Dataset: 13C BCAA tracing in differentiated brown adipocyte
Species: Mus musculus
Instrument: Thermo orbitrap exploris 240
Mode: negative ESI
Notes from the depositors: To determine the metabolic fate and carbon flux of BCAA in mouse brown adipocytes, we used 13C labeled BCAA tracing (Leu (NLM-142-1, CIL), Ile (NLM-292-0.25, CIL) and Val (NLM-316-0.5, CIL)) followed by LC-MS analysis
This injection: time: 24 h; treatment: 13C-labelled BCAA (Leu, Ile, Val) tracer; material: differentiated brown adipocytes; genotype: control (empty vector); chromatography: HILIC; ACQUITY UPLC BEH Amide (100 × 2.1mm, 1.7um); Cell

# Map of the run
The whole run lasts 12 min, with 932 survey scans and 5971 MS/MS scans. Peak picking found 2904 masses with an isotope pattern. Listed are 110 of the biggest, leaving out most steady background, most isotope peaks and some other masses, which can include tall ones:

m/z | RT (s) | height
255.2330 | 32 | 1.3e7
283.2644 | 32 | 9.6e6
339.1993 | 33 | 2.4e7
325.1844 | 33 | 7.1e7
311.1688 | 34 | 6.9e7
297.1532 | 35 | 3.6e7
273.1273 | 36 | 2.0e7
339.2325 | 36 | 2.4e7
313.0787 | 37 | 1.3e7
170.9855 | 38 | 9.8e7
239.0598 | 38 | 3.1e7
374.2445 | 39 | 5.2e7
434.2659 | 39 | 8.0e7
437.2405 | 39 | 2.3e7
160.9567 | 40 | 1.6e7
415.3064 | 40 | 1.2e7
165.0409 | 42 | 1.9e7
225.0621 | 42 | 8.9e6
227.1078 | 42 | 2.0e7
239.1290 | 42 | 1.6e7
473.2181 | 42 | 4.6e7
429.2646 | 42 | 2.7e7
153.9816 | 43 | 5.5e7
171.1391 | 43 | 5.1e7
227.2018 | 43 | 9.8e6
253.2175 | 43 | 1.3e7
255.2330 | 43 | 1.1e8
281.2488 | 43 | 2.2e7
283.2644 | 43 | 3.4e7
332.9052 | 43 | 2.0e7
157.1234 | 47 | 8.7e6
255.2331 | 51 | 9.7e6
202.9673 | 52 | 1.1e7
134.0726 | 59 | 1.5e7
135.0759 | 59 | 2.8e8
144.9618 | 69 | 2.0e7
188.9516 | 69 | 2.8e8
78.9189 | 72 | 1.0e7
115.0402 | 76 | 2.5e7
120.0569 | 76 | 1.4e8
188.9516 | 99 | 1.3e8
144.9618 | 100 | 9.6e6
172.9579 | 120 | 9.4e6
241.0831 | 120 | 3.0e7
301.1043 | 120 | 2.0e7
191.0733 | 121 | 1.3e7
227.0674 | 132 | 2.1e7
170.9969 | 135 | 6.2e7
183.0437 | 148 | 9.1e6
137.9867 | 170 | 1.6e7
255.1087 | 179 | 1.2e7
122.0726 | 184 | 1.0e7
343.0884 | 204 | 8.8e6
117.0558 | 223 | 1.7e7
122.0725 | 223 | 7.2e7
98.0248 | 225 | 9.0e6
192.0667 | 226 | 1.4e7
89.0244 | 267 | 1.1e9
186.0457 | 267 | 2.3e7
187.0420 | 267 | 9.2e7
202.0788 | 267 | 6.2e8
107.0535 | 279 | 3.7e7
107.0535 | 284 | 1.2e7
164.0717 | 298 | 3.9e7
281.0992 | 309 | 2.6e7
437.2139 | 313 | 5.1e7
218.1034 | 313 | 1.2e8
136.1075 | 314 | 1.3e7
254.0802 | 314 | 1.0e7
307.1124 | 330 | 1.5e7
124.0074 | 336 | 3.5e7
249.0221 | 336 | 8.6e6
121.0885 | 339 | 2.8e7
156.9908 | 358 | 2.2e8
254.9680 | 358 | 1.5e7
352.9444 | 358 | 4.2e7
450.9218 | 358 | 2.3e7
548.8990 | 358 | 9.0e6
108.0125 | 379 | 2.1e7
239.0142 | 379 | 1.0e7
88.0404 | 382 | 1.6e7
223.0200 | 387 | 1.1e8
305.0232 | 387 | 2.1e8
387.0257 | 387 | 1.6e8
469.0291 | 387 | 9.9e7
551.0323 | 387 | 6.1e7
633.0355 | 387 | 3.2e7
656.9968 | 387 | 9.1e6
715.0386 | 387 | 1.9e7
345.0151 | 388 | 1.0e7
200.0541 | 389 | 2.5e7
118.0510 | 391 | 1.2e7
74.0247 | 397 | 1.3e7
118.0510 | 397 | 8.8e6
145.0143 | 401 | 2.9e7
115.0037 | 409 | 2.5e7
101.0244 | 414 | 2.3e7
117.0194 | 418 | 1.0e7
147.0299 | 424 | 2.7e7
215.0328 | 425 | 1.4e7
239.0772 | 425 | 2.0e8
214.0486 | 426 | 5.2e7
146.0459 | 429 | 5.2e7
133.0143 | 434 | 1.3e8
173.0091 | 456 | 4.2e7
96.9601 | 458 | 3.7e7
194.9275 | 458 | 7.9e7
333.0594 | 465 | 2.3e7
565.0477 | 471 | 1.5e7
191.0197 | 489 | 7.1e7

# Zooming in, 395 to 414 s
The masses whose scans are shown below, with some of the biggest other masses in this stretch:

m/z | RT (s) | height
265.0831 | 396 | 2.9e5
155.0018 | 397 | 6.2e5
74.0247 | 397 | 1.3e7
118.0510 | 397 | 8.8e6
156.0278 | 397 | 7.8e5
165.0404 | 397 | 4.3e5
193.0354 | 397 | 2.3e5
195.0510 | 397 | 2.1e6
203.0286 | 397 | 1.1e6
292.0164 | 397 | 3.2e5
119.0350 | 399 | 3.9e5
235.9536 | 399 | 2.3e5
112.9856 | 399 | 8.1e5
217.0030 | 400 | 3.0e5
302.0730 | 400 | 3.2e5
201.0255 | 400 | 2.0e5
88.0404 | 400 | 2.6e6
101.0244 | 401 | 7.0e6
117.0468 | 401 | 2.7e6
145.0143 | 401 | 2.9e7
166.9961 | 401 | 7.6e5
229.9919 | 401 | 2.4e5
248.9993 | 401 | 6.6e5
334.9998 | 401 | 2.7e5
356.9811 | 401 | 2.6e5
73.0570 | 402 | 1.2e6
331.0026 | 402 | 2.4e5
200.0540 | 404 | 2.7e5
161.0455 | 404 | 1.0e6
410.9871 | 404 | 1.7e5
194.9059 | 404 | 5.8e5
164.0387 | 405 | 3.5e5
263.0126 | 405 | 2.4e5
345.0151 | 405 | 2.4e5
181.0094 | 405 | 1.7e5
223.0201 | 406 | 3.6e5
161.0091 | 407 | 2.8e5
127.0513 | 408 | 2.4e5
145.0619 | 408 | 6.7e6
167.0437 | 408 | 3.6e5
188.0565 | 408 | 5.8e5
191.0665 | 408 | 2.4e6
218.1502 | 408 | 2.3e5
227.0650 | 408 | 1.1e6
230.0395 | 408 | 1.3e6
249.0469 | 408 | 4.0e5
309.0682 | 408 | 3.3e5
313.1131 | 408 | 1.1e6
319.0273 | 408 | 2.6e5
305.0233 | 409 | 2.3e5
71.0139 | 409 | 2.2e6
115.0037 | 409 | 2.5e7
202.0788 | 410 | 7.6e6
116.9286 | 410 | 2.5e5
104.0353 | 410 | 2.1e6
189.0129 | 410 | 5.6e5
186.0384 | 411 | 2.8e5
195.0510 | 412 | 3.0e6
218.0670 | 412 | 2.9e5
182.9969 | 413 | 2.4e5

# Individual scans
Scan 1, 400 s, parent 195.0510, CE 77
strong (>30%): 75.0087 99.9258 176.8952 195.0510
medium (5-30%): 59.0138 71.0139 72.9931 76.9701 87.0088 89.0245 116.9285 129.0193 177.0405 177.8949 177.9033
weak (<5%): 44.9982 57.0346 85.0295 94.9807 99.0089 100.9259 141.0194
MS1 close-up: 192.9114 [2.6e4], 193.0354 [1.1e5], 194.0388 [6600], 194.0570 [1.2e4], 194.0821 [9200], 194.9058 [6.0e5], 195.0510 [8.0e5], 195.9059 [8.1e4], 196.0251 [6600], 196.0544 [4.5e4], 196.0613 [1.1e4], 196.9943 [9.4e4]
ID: Likely Gluconic acid, O=C(O)C(O)C(O)C(O)C(O)CO or a close isomer (C6H12O7, [M-H]-).

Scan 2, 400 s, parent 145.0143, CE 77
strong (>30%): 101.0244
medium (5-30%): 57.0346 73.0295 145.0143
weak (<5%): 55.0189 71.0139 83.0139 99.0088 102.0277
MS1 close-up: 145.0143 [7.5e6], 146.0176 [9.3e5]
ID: [M-H]- of C5H6O5, probably Alpha-ketoglutaric acid, O=C(O)CCC(=O)C(=O)O.
Peak formulas, by exact mass:
- 57.0346 C3H5O- loss of C2O4
- 73.0295 C3H5O2- loss of C2O3
- 101.0244 C4H5O3- loss of CO2
- 145.0143 C5H5O5- (precursor)
Possible structures for C5H6O5 [M-H]- (probability):
- 0.73 Alpha-ketoglutaric acid, O=C(O)CCC(=O)C(=O)O
- 0.27 none of these

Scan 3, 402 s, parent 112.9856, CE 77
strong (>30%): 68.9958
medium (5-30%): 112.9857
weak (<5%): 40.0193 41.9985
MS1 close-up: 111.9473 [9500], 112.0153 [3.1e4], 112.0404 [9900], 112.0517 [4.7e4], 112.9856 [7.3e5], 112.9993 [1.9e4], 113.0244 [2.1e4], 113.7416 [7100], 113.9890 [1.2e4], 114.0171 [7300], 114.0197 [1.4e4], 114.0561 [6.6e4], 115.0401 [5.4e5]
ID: [M-H]- of C2HF3O2, probably Trifluoroacetic acid, O=C(O)C(F)(F)F. Class: Carboxylic acids and derivatives.
Peak formulas, by exact mass:
- 68.9958 CF3- loss of CO2
- 112.9857 C2F3O2- (precursor)
Possible structures for C2HF3O2 [M-H]- (probability):
- 0.82 Trifluoroacetic acid, O=C(O)C(F)(F)F
- 0.18 none of these

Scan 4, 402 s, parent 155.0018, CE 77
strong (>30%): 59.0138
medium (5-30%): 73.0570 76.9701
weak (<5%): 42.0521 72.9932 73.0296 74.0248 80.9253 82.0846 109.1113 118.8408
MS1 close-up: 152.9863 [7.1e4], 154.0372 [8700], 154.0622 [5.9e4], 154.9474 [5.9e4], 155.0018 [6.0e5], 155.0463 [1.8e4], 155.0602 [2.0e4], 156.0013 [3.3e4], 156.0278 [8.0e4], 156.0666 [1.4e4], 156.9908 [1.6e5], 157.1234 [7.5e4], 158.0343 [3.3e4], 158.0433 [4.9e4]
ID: Ranked ion formulas (unconfirmed): C3H7O5S-, score 0.60. The first would be C3H8O5S as [M-H]-. Under C3H7O5S-: fragment formulas: 76.9701 CHO2S-, 73.0296 C3H5O2-, 72.9932 C2HO3-, 59.0138 C2H3O2-.

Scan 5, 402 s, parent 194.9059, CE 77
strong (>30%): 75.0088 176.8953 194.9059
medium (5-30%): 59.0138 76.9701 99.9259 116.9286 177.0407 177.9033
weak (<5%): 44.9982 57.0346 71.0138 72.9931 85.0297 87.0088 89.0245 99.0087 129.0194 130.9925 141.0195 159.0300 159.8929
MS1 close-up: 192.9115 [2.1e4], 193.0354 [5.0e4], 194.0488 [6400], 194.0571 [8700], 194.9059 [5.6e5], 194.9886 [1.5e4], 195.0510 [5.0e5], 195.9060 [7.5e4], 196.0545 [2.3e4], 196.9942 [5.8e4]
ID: Reads as inorganic or metal-containing ion.

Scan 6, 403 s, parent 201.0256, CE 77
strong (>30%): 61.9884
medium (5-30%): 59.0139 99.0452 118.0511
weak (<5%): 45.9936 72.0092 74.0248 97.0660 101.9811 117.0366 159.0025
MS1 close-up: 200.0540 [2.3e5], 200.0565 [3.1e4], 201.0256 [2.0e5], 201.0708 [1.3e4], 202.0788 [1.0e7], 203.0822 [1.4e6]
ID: No annotation.

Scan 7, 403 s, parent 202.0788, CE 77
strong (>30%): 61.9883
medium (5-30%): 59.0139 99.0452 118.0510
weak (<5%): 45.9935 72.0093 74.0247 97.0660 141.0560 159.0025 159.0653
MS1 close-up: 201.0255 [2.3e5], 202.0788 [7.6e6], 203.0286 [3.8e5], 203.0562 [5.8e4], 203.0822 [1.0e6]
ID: No annotation.

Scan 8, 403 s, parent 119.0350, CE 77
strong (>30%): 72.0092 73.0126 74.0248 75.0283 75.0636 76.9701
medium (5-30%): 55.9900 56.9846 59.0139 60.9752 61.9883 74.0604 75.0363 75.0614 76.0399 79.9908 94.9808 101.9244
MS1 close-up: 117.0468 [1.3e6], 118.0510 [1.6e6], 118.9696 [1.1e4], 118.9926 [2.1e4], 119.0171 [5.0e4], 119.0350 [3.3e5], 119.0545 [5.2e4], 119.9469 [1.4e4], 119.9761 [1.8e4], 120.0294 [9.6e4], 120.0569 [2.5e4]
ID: Composition C4H7O4-; not identified further. Some main peaks are unassigned, so the spectrum may be mixed.

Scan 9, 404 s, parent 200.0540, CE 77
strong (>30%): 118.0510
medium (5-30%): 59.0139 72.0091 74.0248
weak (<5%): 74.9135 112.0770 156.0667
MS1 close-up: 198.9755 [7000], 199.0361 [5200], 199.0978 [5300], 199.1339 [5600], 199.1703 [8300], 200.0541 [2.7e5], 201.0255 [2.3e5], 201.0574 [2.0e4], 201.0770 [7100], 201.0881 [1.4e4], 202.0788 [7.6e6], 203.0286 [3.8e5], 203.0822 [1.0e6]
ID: Fragments with one fitting formula: 118.0510 C4H8NO3-, 74.0248 C2H4NO2-, 72.0091 C2H2NO2-, 59.0139 C2H3O2-.

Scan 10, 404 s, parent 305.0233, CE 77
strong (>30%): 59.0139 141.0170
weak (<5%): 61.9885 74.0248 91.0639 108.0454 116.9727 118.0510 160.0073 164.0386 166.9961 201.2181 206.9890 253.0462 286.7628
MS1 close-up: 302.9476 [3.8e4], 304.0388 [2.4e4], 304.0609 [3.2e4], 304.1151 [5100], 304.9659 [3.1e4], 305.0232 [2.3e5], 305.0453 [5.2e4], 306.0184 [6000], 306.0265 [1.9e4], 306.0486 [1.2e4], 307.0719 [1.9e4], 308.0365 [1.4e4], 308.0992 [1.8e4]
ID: Likely salt cluster ion: C8H12O8Na3-. A better scan would help confirm this.

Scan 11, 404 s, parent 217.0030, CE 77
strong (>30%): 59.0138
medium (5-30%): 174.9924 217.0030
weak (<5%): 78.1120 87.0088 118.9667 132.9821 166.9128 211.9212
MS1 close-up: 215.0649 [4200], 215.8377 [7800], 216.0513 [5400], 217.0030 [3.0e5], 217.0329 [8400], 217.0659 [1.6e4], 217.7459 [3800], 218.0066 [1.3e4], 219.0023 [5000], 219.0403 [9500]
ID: Ranked ion formulas (unconfirmed): C4H11O6P2-, score 0.28. Precursor loses C2H2O to 174.9924. Fragments with one fitting formula: 59.0138 C2H3O2-.

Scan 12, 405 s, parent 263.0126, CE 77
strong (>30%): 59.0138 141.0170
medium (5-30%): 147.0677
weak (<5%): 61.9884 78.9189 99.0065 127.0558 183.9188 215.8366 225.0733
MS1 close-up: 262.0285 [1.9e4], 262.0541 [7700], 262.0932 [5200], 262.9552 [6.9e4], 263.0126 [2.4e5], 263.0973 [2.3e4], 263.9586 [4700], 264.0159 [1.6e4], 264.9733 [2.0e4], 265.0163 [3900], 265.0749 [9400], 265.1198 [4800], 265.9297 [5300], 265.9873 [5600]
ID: Likely salt cluster ion: C6H10O7Na3-.

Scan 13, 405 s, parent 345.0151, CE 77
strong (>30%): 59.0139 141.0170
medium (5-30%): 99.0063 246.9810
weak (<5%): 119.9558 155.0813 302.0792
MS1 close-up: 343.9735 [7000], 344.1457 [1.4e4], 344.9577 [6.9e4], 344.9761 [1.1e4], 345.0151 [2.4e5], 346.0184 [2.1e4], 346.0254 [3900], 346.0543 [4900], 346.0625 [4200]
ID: Likely salt cluster ion: C8H13O9Na4-.

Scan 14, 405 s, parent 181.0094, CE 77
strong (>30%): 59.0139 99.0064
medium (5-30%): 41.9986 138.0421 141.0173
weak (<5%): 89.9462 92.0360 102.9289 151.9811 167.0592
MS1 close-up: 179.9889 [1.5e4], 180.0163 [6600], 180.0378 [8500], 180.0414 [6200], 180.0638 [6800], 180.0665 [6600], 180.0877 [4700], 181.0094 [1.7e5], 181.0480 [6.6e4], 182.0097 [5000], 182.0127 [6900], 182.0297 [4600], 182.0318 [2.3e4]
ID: Likely salt cluster ion: C4H7O5Na2-.

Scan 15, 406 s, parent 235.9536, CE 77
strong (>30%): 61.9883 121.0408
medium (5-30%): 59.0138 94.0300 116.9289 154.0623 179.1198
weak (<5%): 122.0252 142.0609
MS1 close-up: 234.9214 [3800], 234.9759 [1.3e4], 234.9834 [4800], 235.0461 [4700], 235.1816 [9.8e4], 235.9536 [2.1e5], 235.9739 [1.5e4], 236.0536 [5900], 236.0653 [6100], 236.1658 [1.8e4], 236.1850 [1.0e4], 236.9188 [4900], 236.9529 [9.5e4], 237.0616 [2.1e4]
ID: Unknown.

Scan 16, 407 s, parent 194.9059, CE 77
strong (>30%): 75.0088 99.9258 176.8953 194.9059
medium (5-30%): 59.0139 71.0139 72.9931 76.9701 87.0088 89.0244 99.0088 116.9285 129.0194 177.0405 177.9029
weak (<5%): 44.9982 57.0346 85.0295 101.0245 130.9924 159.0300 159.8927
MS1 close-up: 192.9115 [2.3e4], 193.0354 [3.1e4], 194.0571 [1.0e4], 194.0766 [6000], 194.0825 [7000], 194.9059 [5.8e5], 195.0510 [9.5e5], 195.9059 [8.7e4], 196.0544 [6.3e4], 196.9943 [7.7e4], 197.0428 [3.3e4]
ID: Reads as inorganic or metal-containing ion. A better scan would help confirm this. The spectrum may be mixed.

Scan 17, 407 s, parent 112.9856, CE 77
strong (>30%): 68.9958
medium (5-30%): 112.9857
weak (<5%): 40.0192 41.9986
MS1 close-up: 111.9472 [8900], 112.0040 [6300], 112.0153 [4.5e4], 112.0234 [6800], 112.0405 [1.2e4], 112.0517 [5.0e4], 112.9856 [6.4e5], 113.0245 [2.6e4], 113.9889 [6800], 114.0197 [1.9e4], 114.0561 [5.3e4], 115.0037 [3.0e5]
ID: [M-H]- of C2HF3O2, probably Trifluoroacetic acid, O=C(O)C(F)(F)F. Class: Carboxylic acids and derivatives.
Peak formulas, by exact mass:
- 68.9958 CF3- loss of CO2
- 112.9857 C2F3O2- (precursor)
Possible structures for C2HF3O2 [M-H]- (probability):
- 0.82 Trifluoroacetic acid, O=C(O)C(F)(F)F
- 0.18 none of these

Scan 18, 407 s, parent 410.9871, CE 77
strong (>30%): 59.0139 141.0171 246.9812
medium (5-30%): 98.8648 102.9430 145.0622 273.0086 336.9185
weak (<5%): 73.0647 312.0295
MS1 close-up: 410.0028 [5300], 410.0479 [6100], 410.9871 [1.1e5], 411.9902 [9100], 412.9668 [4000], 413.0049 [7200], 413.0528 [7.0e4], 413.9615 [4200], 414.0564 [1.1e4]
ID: Fragments with one fitting formula: 145.0622 C5H9N2O3-, 59.0139 C2H3O2-.

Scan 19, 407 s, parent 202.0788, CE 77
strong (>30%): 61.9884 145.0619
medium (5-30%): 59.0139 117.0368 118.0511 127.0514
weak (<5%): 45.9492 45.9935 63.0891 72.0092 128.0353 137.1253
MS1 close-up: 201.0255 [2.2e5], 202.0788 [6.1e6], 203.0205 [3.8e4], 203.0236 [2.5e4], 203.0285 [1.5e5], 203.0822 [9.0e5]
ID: Fragments with one fitting formula: 127.0514 C5H7N2O2-.

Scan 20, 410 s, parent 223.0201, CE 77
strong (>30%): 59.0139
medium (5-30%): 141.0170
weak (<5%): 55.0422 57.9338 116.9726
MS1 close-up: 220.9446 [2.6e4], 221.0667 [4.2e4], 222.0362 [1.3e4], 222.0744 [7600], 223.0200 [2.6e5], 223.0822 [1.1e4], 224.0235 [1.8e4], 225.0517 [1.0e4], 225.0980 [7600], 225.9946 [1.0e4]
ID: Likely salt cluster ion: C6H9O6Na2-.

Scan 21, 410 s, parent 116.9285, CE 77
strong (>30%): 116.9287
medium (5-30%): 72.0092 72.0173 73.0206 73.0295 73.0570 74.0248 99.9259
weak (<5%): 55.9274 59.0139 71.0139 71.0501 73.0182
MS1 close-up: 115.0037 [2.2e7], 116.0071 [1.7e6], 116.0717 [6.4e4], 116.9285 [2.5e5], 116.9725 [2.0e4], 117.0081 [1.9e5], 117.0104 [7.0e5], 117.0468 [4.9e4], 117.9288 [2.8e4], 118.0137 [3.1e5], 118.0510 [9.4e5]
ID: Unassigned. The spectrum may be mixed.

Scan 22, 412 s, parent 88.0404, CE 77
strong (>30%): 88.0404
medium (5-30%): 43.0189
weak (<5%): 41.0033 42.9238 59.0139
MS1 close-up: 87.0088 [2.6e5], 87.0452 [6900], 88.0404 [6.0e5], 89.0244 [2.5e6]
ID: [M-H]- of C3H7NO2; best candidate, uncertain: Lactamide, CC(O)C(N)=O.
Peak formulas, by exact mass:
- 41.0033 C2HO- loss of CH5NO
- 43.0189 C2H3O- loss of CH3NO
- 59.0139 C2H3O2- loss of CH3N
- 88.0404 C3H6NO2- (precursor)
Possible structures for C3H7NO2 [M-H]- (probability):
- 0.66 Lactamide, CC(O)C(N)=O
- 0.04 Alanine, CC(N)C(=O)O
- 0.30 none of these

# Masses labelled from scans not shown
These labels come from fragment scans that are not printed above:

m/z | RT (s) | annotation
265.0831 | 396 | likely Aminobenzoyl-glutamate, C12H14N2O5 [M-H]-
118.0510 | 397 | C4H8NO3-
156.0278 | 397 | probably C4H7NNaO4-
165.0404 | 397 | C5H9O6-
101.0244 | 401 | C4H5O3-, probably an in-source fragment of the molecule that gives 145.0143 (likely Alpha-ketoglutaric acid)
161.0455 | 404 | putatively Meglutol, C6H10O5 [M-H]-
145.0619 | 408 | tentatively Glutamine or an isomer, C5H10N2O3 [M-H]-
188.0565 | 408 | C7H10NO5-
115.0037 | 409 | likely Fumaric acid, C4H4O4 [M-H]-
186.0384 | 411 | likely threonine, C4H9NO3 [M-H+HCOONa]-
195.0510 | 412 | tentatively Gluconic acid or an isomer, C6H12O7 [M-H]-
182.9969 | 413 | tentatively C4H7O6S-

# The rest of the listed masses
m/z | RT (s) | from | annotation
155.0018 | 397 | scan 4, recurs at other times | unknown (perhaps background, or a peak's tail)
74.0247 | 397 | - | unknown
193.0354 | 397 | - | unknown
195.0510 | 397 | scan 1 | likely Gluconic acid or an isomer, C6H12O7 [M-H]-
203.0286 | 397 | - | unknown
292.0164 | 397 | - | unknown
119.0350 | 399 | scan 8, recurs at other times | probably C4H7O4- (the spectrum may be mixed) (perhaps background, or a peak's tail)
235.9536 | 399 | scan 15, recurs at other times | unknown (perhaps background, or a peak's tail)
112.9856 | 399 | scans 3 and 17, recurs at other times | likely Trifluoroacetic acid, C2HF3O2 [M-H]-, usually a lab contaminant (perhaps background, or a peak's tail)
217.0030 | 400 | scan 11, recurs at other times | unknown (perhaps background, or a peak's tail)
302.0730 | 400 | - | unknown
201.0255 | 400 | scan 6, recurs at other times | unknown (perhaps background, or a peak's tail)
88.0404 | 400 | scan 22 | tentatively Lactamide, C3H7NO2 [M-H]-
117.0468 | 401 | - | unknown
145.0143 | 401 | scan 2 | likely Alpha-ketoglutaric acid, C5H6O5 [M-H]-
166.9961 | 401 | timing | probably [M+Na-2H]- of the molecule that gives 145.0143 (likely Alpha-ketoglutaric acid)
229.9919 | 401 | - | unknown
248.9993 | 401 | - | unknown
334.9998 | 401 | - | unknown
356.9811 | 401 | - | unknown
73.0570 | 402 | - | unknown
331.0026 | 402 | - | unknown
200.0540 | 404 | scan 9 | unknown
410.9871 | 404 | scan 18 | unknown
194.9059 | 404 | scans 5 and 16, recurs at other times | probably an inorganic or metal-containing ion (perhaps background, or a peak's tail)
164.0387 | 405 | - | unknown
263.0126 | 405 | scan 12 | probably a salt cluster ion
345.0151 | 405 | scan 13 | probably a salt cluster ion
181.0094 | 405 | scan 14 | probably a salt cluster ion
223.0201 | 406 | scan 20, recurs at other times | probably a salt cluster ion (perhaps background, or a peak's tail)
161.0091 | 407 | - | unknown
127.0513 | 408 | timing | probably [M-H-H2O]- of the molecule that gives 145.0619 (tentatively Glutamine or an isomer)
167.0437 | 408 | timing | probably [M+Na-2H]- of the molecule that gives 145.0619 (tentatively Glutamine or an isomer)
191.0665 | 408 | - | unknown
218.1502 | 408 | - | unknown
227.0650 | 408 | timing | probably [M-H+CH3COONa]- of the molecule that gives 145.0619 (tentatively Glutamine or an isomer)
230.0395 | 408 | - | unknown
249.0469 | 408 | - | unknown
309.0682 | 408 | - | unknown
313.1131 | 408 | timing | probably [2M+Na-2H]- of the molecule that gives 145.0619 (tentatively Glutamine or an isomer)
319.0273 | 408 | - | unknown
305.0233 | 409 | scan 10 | probably a salt cluster ion
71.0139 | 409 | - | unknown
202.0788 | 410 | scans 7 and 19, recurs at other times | unknown (perhaps background, or a peak's tail)
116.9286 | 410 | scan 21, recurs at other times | unknown (perhaps background, or a peak's tail)
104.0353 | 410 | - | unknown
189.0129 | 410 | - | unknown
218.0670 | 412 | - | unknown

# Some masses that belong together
- At 401 s, 3 masses probably come from one molecule, likely Alpha-ketoglutaric acid (C5H6O5): 145.0143 [M-H]-, 166.9961 [M+Na-2H]- and 101.0244 fragment.
- At 408 s, 5 masses probably come from one molecule, tentatively Glutamine or an isomer (C5H10N2O3): 145.0619 [M-H]-, 167.0437 [M+Na-2H]-, 227.0650 [M-H+CH3COONa]-, 127.0513 [M-H-H2O]- and 313.1131 [2M+Na-2H]-.